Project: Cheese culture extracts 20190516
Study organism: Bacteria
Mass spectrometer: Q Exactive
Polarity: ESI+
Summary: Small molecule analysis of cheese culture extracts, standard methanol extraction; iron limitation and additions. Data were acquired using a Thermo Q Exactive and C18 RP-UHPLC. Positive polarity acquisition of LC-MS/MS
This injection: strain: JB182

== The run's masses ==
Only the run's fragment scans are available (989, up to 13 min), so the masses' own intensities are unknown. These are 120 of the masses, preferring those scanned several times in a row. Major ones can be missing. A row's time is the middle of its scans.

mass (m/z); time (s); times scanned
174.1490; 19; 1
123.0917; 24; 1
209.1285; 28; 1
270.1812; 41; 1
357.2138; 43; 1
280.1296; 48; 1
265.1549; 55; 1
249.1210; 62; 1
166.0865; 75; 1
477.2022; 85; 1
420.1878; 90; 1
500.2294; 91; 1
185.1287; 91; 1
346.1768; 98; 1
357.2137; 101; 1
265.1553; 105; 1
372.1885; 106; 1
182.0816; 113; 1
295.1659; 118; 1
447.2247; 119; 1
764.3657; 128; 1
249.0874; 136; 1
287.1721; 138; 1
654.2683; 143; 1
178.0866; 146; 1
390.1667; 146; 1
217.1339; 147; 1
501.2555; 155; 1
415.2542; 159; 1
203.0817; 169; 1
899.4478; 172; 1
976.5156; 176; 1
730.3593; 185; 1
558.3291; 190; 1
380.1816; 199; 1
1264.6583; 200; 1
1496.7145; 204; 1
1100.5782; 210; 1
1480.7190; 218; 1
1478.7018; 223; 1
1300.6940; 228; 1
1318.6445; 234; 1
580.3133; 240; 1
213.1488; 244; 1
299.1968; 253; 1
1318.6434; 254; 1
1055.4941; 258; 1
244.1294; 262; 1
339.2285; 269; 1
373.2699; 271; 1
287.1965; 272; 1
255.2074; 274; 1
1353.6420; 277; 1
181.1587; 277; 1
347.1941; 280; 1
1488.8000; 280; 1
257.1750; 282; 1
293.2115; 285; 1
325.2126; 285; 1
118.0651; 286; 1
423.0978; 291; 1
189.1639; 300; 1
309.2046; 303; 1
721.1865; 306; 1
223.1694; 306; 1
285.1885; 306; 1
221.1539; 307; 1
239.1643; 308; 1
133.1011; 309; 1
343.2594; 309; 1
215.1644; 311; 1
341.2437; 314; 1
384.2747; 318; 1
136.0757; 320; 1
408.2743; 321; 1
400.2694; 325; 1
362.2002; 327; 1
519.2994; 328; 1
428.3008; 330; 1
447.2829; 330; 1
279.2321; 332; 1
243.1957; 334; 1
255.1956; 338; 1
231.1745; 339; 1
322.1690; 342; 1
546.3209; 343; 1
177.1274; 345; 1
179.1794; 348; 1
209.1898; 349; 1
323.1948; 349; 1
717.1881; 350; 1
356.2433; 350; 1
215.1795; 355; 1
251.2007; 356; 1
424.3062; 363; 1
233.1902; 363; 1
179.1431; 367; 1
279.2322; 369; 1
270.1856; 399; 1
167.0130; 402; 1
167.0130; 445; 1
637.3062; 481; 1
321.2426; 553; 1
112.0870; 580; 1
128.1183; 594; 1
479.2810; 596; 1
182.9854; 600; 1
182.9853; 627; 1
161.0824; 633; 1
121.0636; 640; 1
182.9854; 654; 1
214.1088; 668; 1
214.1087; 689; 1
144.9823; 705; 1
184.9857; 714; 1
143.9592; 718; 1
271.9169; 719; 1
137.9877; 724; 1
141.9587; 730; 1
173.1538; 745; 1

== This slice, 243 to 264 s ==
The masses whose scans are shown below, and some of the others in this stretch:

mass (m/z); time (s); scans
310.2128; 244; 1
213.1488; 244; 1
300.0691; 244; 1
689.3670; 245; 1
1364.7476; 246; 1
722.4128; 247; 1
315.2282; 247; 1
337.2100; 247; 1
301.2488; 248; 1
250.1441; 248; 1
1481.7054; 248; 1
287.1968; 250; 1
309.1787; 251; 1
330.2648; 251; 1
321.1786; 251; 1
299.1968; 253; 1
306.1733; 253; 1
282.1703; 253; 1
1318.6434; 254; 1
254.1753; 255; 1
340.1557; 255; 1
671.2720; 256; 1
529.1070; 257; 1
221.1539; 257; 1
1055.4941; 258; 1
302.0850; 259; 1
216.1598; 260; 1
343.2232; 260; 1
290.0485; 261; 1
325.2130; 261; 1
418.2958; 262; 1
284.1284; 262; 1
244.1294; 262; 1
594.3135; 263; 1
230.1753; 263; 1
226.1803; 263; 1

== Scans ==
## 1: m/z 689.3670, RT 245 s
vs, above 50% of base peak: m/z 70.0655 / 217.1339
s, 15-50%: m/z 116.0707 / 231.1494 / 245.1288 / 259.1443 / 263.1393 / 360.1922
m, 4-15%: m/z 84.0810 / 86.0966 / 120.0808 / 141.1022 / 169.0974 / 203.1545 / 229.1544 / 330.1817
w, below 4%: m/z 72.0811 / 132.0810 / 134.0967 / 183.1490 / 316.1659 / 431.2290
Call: Small ions: 169.0974 C8H13N2O2+, 141.1022 C7H13N2O+, 120.0808 C8H10N+, 116.0707 C5H10NO2+, 86.0966 C5H12N+, 84.0810 C5H10N+, 70.0655 C4H8N+. Possible markers: 70.0655 (proline immonium). No formula scored well. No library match.

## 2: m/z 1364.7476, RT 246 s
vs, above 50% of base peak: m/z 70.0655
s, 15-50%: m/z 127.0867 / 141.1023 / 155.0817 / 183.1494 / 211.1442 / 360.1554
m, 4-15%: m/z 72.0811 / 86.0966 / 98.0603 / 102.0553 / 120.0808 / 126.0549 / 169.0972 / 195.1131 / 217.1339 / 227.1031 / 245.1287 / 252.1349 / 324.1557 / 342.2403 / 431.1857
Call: Small ions: 169.0972 C8H13N2O2+, 155.0817 C7H11N2O2+, 141.1023 C7H13N2O+, 127.0867 C6H11N2O+, 126.0549 C6H8NO2+, 120.0808 C8H10N+, 102.0553 C4H8NO2+, 98.0603 C5H8NO+, 86.0966 C5H12N+, 72.0811 C4H10N+, 70.0655 C4H8N+. Possible markers: 70.0655 (proline immonium). No formula scored well. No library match.

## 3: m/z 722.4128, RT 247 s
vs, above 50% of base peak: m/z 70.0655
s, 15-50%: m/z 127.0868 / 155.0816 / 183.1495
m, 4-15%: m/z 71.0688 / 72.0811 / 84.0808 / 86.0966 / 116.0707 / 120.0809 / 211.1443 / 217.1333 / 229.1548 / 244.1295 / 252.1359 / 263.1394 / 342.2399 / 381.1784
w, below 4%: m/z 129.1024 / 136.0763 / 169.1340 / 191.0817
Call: Best ion formula, uncertain: C39H56N5O8+.
Fragment ions: 342.2399: C17H32N3O4+; 263.1394: C14H19N2O3+; 244.1295: C10H18N3O4+; 229.1548: C11H21N2O3+; 217.1333: C13H17N2O+; 211.1443: C11H19N2O2+; 183.1495: C10H19N2O+; 155.0816: C7H11N2O2+; 127.0868: C6H11N2O+; 120.0809: C8H10N+; 116.0707: C5H10NO2+; 86.0966: C5H12N+; 84.0808: C5H10N+; 72.0811: C4H10N+; 70.0655: C4H8N+

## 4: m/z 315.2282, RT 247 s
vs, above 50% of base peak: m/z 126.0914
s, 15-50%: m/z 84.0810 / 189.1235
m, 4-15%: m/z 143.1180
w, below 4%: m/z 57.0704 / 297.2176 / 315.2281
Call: Likely formula C16H30N2O4 ([M+H]+, ion C16H31N2O4+). Class: Carboxylic acids and derivatives.
Fragment ions: 315.2281: C16H31N2O4+ precursor; 189.1235: C8H17N2O3+; 143.1180: C7H15N2O+; 126.0914: C7H12NO+; 84.0810: C5H10N+
Chance of each structure for C16H30N2O4 [M+H]+: 0.20 CCCCCCCC(=O)NC(CCCCNC(C)=O)C(=O)O (in silico); 0.04 CCCCCCCC(=O)NCCCCC(NC(C)=O)C(=O)O (in silico); 0.76 other

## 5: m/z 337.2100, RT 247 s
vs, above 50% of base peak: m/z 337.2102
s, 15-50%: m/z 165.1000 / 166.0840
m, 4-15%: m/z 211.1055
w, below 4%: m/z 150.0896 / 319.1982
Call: Appears at about the same time as scan 4, and together they fit one molecule, C16H30N2O4, as [M+H]+ there and [M+Na]+ here. That would make the ion C16H30N2NaO4+.
Fragment ions: 337.2102: C16H30N2NaO4+ precursor; 211.1055: C8H16N2NaO3+; 166.0840: C7H13NNaO2+; 165.1000: C7H14N2NaO+
Chance of each structure for C16H30N2O4 [M+Na]+: 0.21 CCCCCCCC(=O)NC(CCCCNC(C)=O)C(=O)O (in silico); 0.79 other

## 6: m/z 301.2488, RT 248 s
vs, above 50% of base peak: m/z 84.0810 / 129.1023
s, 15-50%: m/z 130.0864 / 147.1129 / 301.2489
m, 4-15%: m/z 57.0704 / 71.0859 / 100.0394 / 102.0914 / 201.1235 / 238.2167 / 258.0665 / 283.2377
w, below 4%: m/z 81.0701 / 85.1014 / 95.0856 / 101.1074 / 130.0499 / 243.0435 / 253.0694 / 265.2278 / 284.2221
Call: Putatively Lys-C10:0 (C16H32N2O3, [M+H]+): CCCCCCCCCC(=O)NC(CCCCN)C(=O)O The spectrum does not separate it from C10:0 N-Acyl Lysine (CCCCCCCCCC(=O)NCCCCC(N)C(=O)O).
Fragment ions: 301.2489: C16H33N2O3+ precursor; 284.2221: C16H30NO3+; 283.2377: C16H31N2O2+; 265.2278: C16H29N2O+; 238.2167: C15H28NO+; 147.1129: C6H15N2O2+; 130.0864: C6H12NO2+; 129.1023: C6H13N2O+; 102.0914: C5H12NO+; 101.1074: C5H13N2+; 95.0856: C7H11+; 85.1014: C6H13+; 84.0810: C5H10N+; 81.0701: C6H9+; 71.0859: C5H11+; 57.0704: C4H9+

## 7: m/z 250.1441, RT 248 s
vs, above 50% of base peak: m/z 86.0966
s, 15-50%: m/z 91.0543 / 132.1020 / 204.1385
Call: Ion formula C14H20NO3+; adduct and structure open. Class: Carboxylic acids and derivatives.
Fragment ions: 204.1385: C13H18NO+; 132.1020: C6H14NO2+; 91.0543: C7H7+; 86.0966: C5H12N+

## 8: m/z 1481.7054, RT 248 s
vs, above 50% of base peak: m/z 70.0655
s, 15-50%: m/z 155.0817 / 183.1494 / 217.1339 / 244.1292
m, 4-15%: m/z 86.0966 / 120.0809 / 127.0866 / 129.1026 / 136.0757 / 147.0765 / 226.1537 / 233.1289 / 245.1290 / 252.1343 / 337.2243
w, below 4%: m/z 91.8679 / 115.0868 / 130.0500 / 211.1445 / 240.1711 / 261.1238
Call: Small ions: 155.0817 C7H11N2O2+, 147.0765 C5H11N2O3+, 136.0757 C8H10NO+, 127.0866 C6H11N2O+, 120.0809 C8H10N+, 86.0966 C5H12N+, 70.0655 C4H8N+. Possible markers: 70.0655 (proline immonium). No formula scored well. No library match.

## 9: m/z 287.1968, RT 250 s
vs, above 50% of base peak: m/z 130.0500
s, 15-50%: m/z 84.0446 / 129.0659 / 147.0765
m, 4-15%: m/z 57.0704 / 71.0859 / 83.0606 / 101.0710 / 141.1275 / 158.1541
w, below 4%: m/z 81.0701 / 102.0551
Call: Likely formula C14H26N2O4 ([M+H]+, ion C14H27N2O4+). Class: Carboxylic acids and derivatives.
Fragment ions: 158.1541: C9H20NO+; 147.0765: C5H11N2O3+; 141.1275: C9H17O+; 130.0500: C5H8NO3+; 129.0659: C5H9N2O2+; 101.0710: C4H9N2O+; 84.0446: C4H6NO+; 83.0606: C4H7N2+; 71.0859: C5H11+; 57.0704: C4H9+

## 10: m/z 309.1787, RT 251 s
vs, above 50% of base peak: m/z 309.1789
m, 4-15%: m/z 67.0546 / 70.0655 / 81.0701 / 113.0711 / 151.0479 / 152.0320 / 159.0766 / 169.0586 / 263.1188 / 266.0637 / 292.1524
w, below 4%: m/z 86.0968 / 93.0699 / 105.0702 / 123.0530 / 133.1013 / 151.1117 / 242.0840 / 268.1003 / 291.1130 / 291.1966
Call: Comes out with scan 9, and together they fit one molecule, C14H26N2O4, as [M+H]+ there and [M+Na]+ here. So this ion is probably C14H26N2NaO4+.
Fragment ions: 309.1789: C14H26N2NaO4+ precursor; 292.1524: C14H23NNaO4+; 169.0586: C5H10N2NaO3+; 159.0766: C6H11N2O3+; 152.0320: C5H7NNaO3+; 151.1117: C10H15O+; 151.0479: C5H8N2NaO2+; 133.1013: C10H13+; 123.0530: C4H8N2NaO+; 113.0711: C5H9N2O+; 105.0702: C8H9+; 93.0699: C7H9+; 86.0968: C5H12N+; 81.0701: C6H9+; 70.0655: C4H8N+; 67.0546: C5H7+
Chance of each structure for C14H26N2O4 [M+Na]+: 0.11 5-amino-2-(nonanoylamino)-5-oxopentanoic acid, CCCCCCCCC(=O)NC(CCC(N)=O)C(=O)O (in silico); 0.04 CC(C)CCCCCC(=O)NC(CCC(N)=O)C(=O)O (in silico); 0.85 other

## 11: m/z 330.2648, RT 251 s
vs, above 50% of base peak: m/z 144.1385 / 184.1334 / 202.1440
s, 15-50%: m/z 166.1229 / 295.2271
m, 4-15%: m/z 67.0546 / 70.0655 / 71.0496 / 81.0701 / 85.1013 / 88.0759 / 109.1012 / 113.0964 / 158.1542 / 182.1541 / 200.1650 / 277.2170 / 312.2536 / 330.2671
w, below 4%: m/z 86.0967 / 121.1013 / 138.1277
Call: Ion formula C18H36NO4+; adduct and structure open.
Fragment ions: 330.2671: C18H36NO4+ precursor; 312.2536: C18H34NO3+; 295.2271: C18H31O3+; 277.2170: C18H29O2+; 202.1440: C10H20NO3+; 200.1650: C11H22NO2+; 184.1334: C10H18NO2+; 182.1541: C11H20NO+; 166.1229: C10H16NO+; 158.1542: C9H20NO+; 144.1385: C8H18NO+; 113.0964: C7H13O+; 109.1012: C8H13+; 88.0759: C4H10NO+; 85.1013: C6H13+; 81.0701: C6H9+; 71.0496: C4H7O+; 70.0655: C4H8N+; 67.0546: C5H7+

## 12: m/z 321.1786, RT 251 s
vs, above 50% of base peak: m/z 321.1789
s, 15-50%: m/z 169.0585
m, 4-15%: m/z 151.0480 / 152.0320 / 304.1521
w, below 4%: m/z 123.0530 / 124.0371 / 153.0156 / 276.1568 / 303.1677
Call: Likely formula C15H26N2O4 ([M+Na]+, ion C15H26N2NaO4+). Class: Carboxylic acids and derivatives.
Fragment ions: 321.1789: C15H26N2NaO4+ precursor; 304.1521: C15H23NNaO4+; 303.1677: C15H24N2NaO3+; 276.1568: C14H23NNaO3+; 169.0585: C5H10N2NaO3+; 152.0320: C5H7NNaO3+; 151.0480: C5H8N2NaO2+; 124.0371: C4H7NNaO2+; 123.0530: C4H8N2NaO+

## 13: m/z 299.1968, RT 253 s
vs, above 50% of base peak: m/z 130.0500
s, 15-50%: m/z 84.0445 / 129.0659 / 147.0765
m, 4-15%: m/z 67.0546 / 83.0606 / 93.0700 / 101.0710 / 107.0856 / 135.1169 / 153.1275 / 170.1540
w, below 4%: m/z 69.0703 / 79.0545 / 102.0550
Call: Elutes with scan 12, and together they fit one molecule, C15H26N2O4, as [M+Na]+ there and [M+H]+ here. The ion is then C15H27N2O4+.
Fragment ions: 170.1540: C10H20NO+; 153.1275: C10H17O+; 147.0765: C5H11N2O3+; 135.1169: C10H15+; 130.0500: C5H8NO3+; 129.0659: C5H9N2O2+; 107.0856: C8H11+; 101.0710: C4H9N2O+; 93.0700: C7H9+; 84.0445: C4H6NO+; 83.0606: C4H7N2+; 67.0546: C5H7+

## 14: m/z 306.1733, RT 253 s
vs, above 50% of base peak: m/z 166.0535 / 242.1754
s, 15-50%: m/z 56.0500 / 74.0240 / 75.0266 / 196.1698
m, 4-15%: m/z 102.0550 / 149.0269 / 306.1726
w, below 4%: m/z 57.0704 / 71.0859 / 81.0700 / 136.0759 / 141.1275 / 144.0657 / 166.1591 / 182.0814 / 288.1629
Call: Likely formula C14H27NO4S ([M+H]+, ion C14H28NO4S+). Class: Carboxylic acids and derivatives.
Fragment ions: 306.1726: C14H28NO4S+ precursor; 242.1754: C13H24NO3+; 196.1698: C12H22NO+; 166.0535: C5H12NO3S+; 149.0269: C5H9O3S+; 102.0550: C4H8NO2+; 75.0266: C3H7S+; 74.0240: C2H4NO2+; 56.0500: C3H6N+
Chance of each structure for C14H27NO4S [M+H]+: 0.17 CCCCCCCCC(=O)NC(CCS(C)=O)C(=O)O (in silico); 0.83 other

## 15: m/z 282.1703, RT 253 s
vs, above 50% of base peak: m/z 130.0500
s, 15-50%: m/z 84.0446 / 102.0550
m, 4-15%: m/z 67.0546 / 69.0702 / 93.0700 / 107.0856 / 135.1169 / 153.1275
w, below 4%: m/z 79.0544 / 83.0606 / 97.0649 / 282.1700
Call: Ion formula C15H24NO4+; adduct and structure open. Class: Carboxylic acids and derivatives.
Fragment ions: 282.1700: C15H24NO4+ precursor; 153.1275: C10H17O+; 135.1169: C10H15+; 130.0500: C5H8NO3+; 107.0856: C8H11+; 102.0550: C4H8NO2+; 93.0700: C7H9+; 84.0446: C4H6NO+; 69.0702: C5H9+; 67.0546: C5H7+

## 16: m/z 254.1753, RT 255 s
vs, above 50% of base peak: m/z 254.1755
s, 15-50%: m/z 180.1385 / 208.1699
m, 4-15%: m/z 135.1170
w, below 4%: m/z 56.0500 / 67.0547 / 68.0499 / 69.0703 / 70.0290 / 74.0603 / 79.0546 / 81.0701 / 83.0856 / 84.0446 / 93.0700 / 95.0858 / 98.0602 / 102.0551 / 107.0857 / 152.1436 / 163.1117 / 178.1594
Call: Ion formula C14H24NO3+; adduct and structure open. Class: Carboxylic acids and derivatives.
Fragment ions: 254.1755: C14H24NO3+ precursor; 208.1699: C13H22NO+; 180.1385: C11H18NO+; 178.1594: C12H20N+; 163.1117: C11H15O+; 152.1436: C10H18N+; 135.1170: C10H15+; 107.0857: C8H11+; 102.0551: C4H8NO2+; 95.0858: C7H11+; 93.0700: C7H9+; 84.0446: C4H6NO+; 83.0856: C6H11+; 81.0701: C6H9+; 79.0546: C6H7+; 74.0603: C3H8NO+; 70.0290: C3H4NO+; 69.0703: C5H9+; 68.0499: C4H6N+; 67.0547: C5H7+; 56.0500: C3H6N+
Chance of each structure for C14H23NO3 [M+H]+: 0.07 CC(C)C1CC(C2CC(C(C)C)C(=O)O2)NC1=O; 0.93 other

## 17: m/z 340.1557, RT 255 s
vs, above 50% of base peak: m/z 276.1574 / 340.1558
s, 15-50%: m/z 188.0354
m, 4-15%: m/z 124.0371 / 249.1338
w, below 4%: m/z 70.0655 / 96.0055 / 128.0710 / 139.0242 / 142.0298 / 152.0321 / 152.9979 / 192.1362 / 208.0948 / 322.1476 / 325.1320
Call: Best ion formula, uncertain: C15H27NNaO4S+. Another ion of the same compound would help confirm this.
Fragment ions: 340.1558: C15H27NNaO4S+ precursor; 276.1574: C14H23NNaO3+; 188.0354: C5H11NNaO3S+; 152.0321: C5H7NNaO3+; 124.0371: C4H7NNaO2+; 96.0055: C2H3NNaO2+

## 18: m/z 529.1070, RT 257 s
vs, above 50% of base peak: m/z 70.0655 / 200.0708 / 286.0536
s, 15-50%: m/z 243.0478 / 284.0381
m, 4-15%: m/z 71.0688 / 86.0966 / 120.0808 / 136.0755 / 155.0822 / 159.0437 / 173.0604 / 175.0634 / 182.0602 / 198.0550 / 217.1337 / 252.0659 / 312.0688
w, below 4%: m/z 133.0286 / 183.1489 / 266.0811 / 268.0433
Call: Small ions: 86.0966 C5H12N+, 70.0655 C4H8N+. Possible markers: 70.0655 (proline immonium). Ranked ion formulas (unconfirmed): C28H21N2O7S+ 0.29. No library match.

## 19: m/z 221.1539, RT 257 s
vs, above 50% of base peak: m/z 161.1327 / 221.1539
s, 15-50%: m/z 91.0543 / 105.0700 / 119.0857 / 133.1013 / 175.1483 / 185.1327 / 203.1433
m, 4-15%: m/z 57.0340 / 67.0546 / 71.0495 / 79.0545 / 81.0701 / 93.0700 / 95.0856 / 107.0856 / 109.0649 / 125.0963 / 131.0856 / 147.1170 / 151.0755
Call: Tentatively the lipid FA 14:3;O (C14H22O3, [M+H-H2O]+).
Fragment ions: 221.1539: C14H21O2+ precursor; 203.1433: C14H19O+; 185.1327: C14H17+; 175.1483: C13H19+; 161.1327: C12H17+; 151.0755: C9H11O2+; 147.1170: C11H15+; 133.1013: C10H13+; 131.0856: C10H11+; 125.0963: C8H13O+; 119.0857: C9H11+; 109.0649: C7H9O+; 107.0856: C8H11+; 105.0700: C8H9+; 95.0856: C7H11+; 93.0700: C7H9+; 91.0543: C7H7+; 81.0701: C6H9+; 79.0545: C6H7+; 71.0495: C4H7O+; 67.0546: C5H7+; 57.0340: C3H5O+

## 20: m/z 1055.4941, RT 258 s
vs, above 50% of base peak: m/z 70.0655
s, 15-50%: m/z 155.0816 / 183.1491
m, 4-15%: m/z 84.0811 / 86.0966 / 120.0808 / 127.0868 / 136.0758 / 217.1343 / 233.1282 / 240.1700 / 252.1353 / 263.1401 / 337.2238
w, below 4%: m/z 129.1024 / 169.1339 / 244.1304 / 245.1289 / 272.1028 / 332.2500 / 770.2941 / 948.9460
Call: Small ions: 155.0816 C7H11N2O2+, 136.0758 C8H10NO+, 127.0868 C6H11N2O+, 120.0808 C8H10N+, 84.0811 C5H10N+, 70.0655 C4H8N+. Possible markers: 70.0655 (proline immonium). No formula scored well. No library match.

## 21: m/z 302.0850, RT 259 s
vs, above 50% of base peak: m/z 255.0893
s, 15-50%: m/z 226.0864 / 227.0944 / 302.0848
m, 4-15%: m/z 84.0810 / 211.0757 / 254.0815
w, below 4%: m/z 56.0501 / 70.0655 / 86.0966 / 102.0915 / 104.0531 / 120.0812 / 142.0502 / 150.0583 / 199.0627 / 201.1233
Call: Formula C16H15NO3S ([M+H]+), rings plus double bonds: 10. No structure assigned.
Fragment ions: 302.0848: C16H16NO3S+ precursor; 255.0893: C15H13NO3+•; 254.0815: C15H12NO3+; 227.0944: C14H13NO2+•; 226.0864: C14H12NO2+; 211.0757: C14H11O2+; 84.0810: C5H10N+

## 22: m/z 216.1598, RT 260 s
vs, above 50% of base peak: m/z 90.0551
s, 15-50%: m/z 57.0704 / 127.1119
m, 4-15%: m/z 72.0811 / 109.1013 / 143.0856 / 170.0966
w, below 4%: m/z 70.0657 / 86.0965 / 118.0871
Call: Likely formula C11H21NO3 ([M+H]+, ion C11H22NO3+). Class: Carboxylic acids and derivatives.
Fragment ions: 127.1119: C8H15O+; 109.1013: C8H13+; 90.0551: C3H8NO2+; 72.0811: C4H10N+; 57.0704: C4H9+

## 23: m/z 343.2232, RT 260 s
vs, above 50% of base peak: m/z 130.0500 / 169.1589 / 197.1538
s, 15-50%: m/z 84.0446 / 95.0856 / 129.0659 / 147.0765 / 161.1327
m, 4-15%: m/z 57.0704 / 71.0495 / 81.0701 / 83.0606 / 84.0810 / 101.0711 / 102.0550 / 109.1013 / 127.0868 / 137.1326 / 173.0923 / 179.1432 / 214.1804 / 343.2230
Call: Likely formula C17H30N2O5 ([M+H]+, ion C17H31N2O5+). Class: Carboxylic acids and derivatives.
Fragment ions: 343.2230: C17H31N2O5+ precursor; 214.1804: C12H24NO2+; 197.1538: C12H21O2+; 179.1432: C12H19O+; 173.0923: C7H13N2O3+; 169.1589: C11H21O+; 161.1327: C12H17+; 147.0765: C5H11N2O3+; 137.1326: C10H17+; 130.0500: C5H8NO3+; 129.0659: C5H9N2O2+; 127.0868: C6H11N2O+; 109.1013: C8H13+; 102.0550: C4H8NO2+; 101.0711: C4H9N2O+; 95.0856: C7H11+; 84.0810: C5H10N+; 84.0446: C4H6NO+; 83.0606: C4H7N2+; 81.0701: C6H9+; 71.0495: C4H7O+; 57.0704: C4H9+

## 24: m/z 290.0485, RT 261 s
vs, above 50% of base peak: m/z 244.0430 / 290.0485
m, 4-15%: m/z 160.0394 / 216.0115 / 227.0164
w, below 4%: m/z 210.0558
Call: Likely formula C14H11NO4S ([M+H]+, ion C14H12NO4S+).
Fragment ions: 290.0485: C14H12NO4S+ precursor; 244.0430: C13H10NO2S+; 227.0164: C13H7O2S+; 216.0115: C11H6NO2S+; 160.0394: C9H6NO2+

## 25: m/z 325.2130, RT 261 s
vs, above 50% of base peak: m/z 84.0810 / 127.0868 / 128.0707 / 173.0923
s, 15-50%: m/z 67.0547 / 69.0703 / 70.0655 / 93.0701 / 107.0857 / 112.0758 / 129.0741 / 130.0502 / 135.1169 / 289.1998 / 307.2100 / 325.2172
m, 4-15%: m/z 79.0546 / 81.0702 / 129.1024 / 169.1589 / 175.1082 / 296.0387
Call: Comes out with scan 23, and together they fit one molecule, C17H30N2O5, as [M+H]+ there and [M+H-H2O]+ here. Without that clue: Ranked ion formulas (unconfirmed): C17H29N2O4+ 0.73. Assuming C17H29N2O4+: assigned ions: 175.1082 C7H15N2O3+, 173.0923 C7H13N2O3+, 169.1589 C11H21O+, 135.1169 C10H15+, 130.0502 C5H8NO3+, 129.1024 C6H13N2O+, 128.0707 C6H10NO2+, 127.0868 C6H11N2O+, 112.0758 C6H10NO+, 107.0857 C8H11+, 93.0701 C7H9+, 84.0810 C5H10N+, 81.0702 C6H9+, 79.0546 C6H7+, 70.0655 C4H8N+, 69.0703 C5H9+, 67.0547 C5H7+. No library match.

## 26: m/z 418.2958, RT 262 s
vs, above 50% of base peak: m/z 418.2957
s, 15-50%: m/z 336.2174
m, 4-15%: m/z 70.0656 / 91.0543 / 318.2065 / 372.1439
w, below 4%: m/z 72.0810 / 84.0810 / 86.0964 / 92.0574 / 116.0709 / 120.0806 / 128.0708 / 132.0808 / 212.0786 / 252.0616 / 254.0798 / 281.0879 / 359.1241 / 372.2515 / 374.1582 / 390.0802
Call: Best ion formula, uncertain: C25H40NO4+.
Fragment ions: 418.2957: C25H40NO4+ precursor; 336.2174: C19H30NO4+; 318.2065: C19H28NO3+; 132.0808: C9H10N+; 128.0708: C6H10NO2+; 120.0806: C8H10N+; 116.0709: C5H10NO2+; 91.0543: C7H7+; 86.0964: C5H12N+; 84.0810: C5H10N+; 72.0810: C4H10N+; 70.0656: C4H8N+

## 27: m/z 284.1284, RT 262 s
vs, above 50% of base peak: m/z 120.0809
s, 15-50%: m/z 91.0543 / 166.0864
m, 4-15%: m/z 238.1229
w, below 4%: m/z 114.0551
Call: [M+H]+ of C17H17NO3; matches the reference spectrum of c1ccc(CC(NC(=O)Cc2ccccc2)C(=O)O)cc1. (Carboxylic acids and derivatives).
Fragment ions: 238.1229: C16H16NO+; 166.0864: C9H12NO2+ from *NC(Cc1ccccc1)C(=O)O; 120.0809: C8H10N+ phenylalanine immonium; 91.0543: C7H7+ benzyl/tropylium

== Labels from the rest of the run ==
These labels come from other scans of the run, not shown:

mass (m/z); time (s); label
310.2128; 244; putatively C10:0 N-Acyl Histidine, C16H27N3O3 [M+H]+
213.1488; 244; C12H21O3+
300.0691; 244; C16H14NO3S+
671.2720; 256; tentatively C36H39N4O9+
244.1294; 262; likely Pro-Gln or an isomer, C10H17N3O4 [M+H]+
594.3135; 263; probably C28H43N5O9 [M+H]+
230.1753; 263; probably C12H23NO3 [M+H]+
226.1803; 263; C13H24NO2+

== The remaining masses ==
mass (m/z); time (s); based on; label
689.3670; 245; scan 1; unknown
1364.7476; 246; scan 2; unknown
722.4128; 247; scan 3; tentatively C39H56N5O8+
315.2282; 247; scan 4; probably C16H30N2O4 [M+H]+
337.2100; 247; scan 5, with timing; probably [M+Na]+ of the molecule that gives 315.2282 (C16H30N2O4)
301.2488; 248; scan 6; putatively Lys-C10:0 or an isomer, C16H32N2O3 [M+H]+
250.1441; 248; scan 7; C14H20NO3+
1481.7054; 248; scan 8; unknown
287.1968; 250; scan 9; probably C14H26N2O4 [M+H]+
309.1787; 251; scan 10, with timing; probably [M+Na]+ of the molecule that gives 287.1968 (C14H26N2O4)
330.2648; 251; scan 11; C18H36NO4+
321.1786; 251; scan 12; probably C15H26N2O4 [M+Na]+
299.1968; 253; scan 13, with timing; probably [M+H]+ of the molecule that gives 321.1786 (C15H26N2O4)
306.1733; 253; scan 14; probably C14H27NO4S [M+H]+
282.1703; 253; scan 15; C15H24NO4+
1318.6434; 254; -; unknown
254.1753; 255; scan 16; C14H24NO3+
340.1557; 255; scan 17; tentatively C15H27NNaO4S+
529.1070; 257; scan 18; unknown
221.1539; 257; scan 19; tentatively FA 14:3;O, C14H22O3 [M+H-H2O]+
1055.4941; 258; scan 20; unknown
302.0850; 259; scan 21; probably C16H15NO3S [M+H]+
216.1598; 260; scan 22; probably C11H21NO3 [M+H]+
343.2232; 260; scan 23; probably C17H30N2O5 [M+H]+
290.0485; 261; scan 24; probably C14H11NO4S [M+H]+
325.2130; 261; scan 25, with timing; probably [M+H-H2O]+ of the molecule that gives 343.2232 (C17H30N2O5)
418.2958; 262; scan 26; tentatively C25H40NO4+
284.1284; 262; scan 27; putatively O=C(Cc1ccccc1)NC(Cc1ccccc1)C(=O)O, C17H17NO3 [M+H]+

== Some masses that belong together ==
- At 247 s, 2 masses probably come from one molecule, C16H30N2O4: 315.2282 [M+H]+ and 337.2100 [M+Na]+.
- At 250 s, 2 masses probably come from one molecule, C14H26N2O4: 287.1968 [M+H]+ and 309.1787 [M+Na]+.
- At 251 s, 2 masses probably come from one molecule, C15H26N2O4: 321.1786 [M+Na]+ and 299.1968 [M+H]+.
- At 260 s, 2 masses probably come from one molecule, C17H30N2O5: 343.2232 [M+H]+ and 325.2130 [M+H-H2O]+.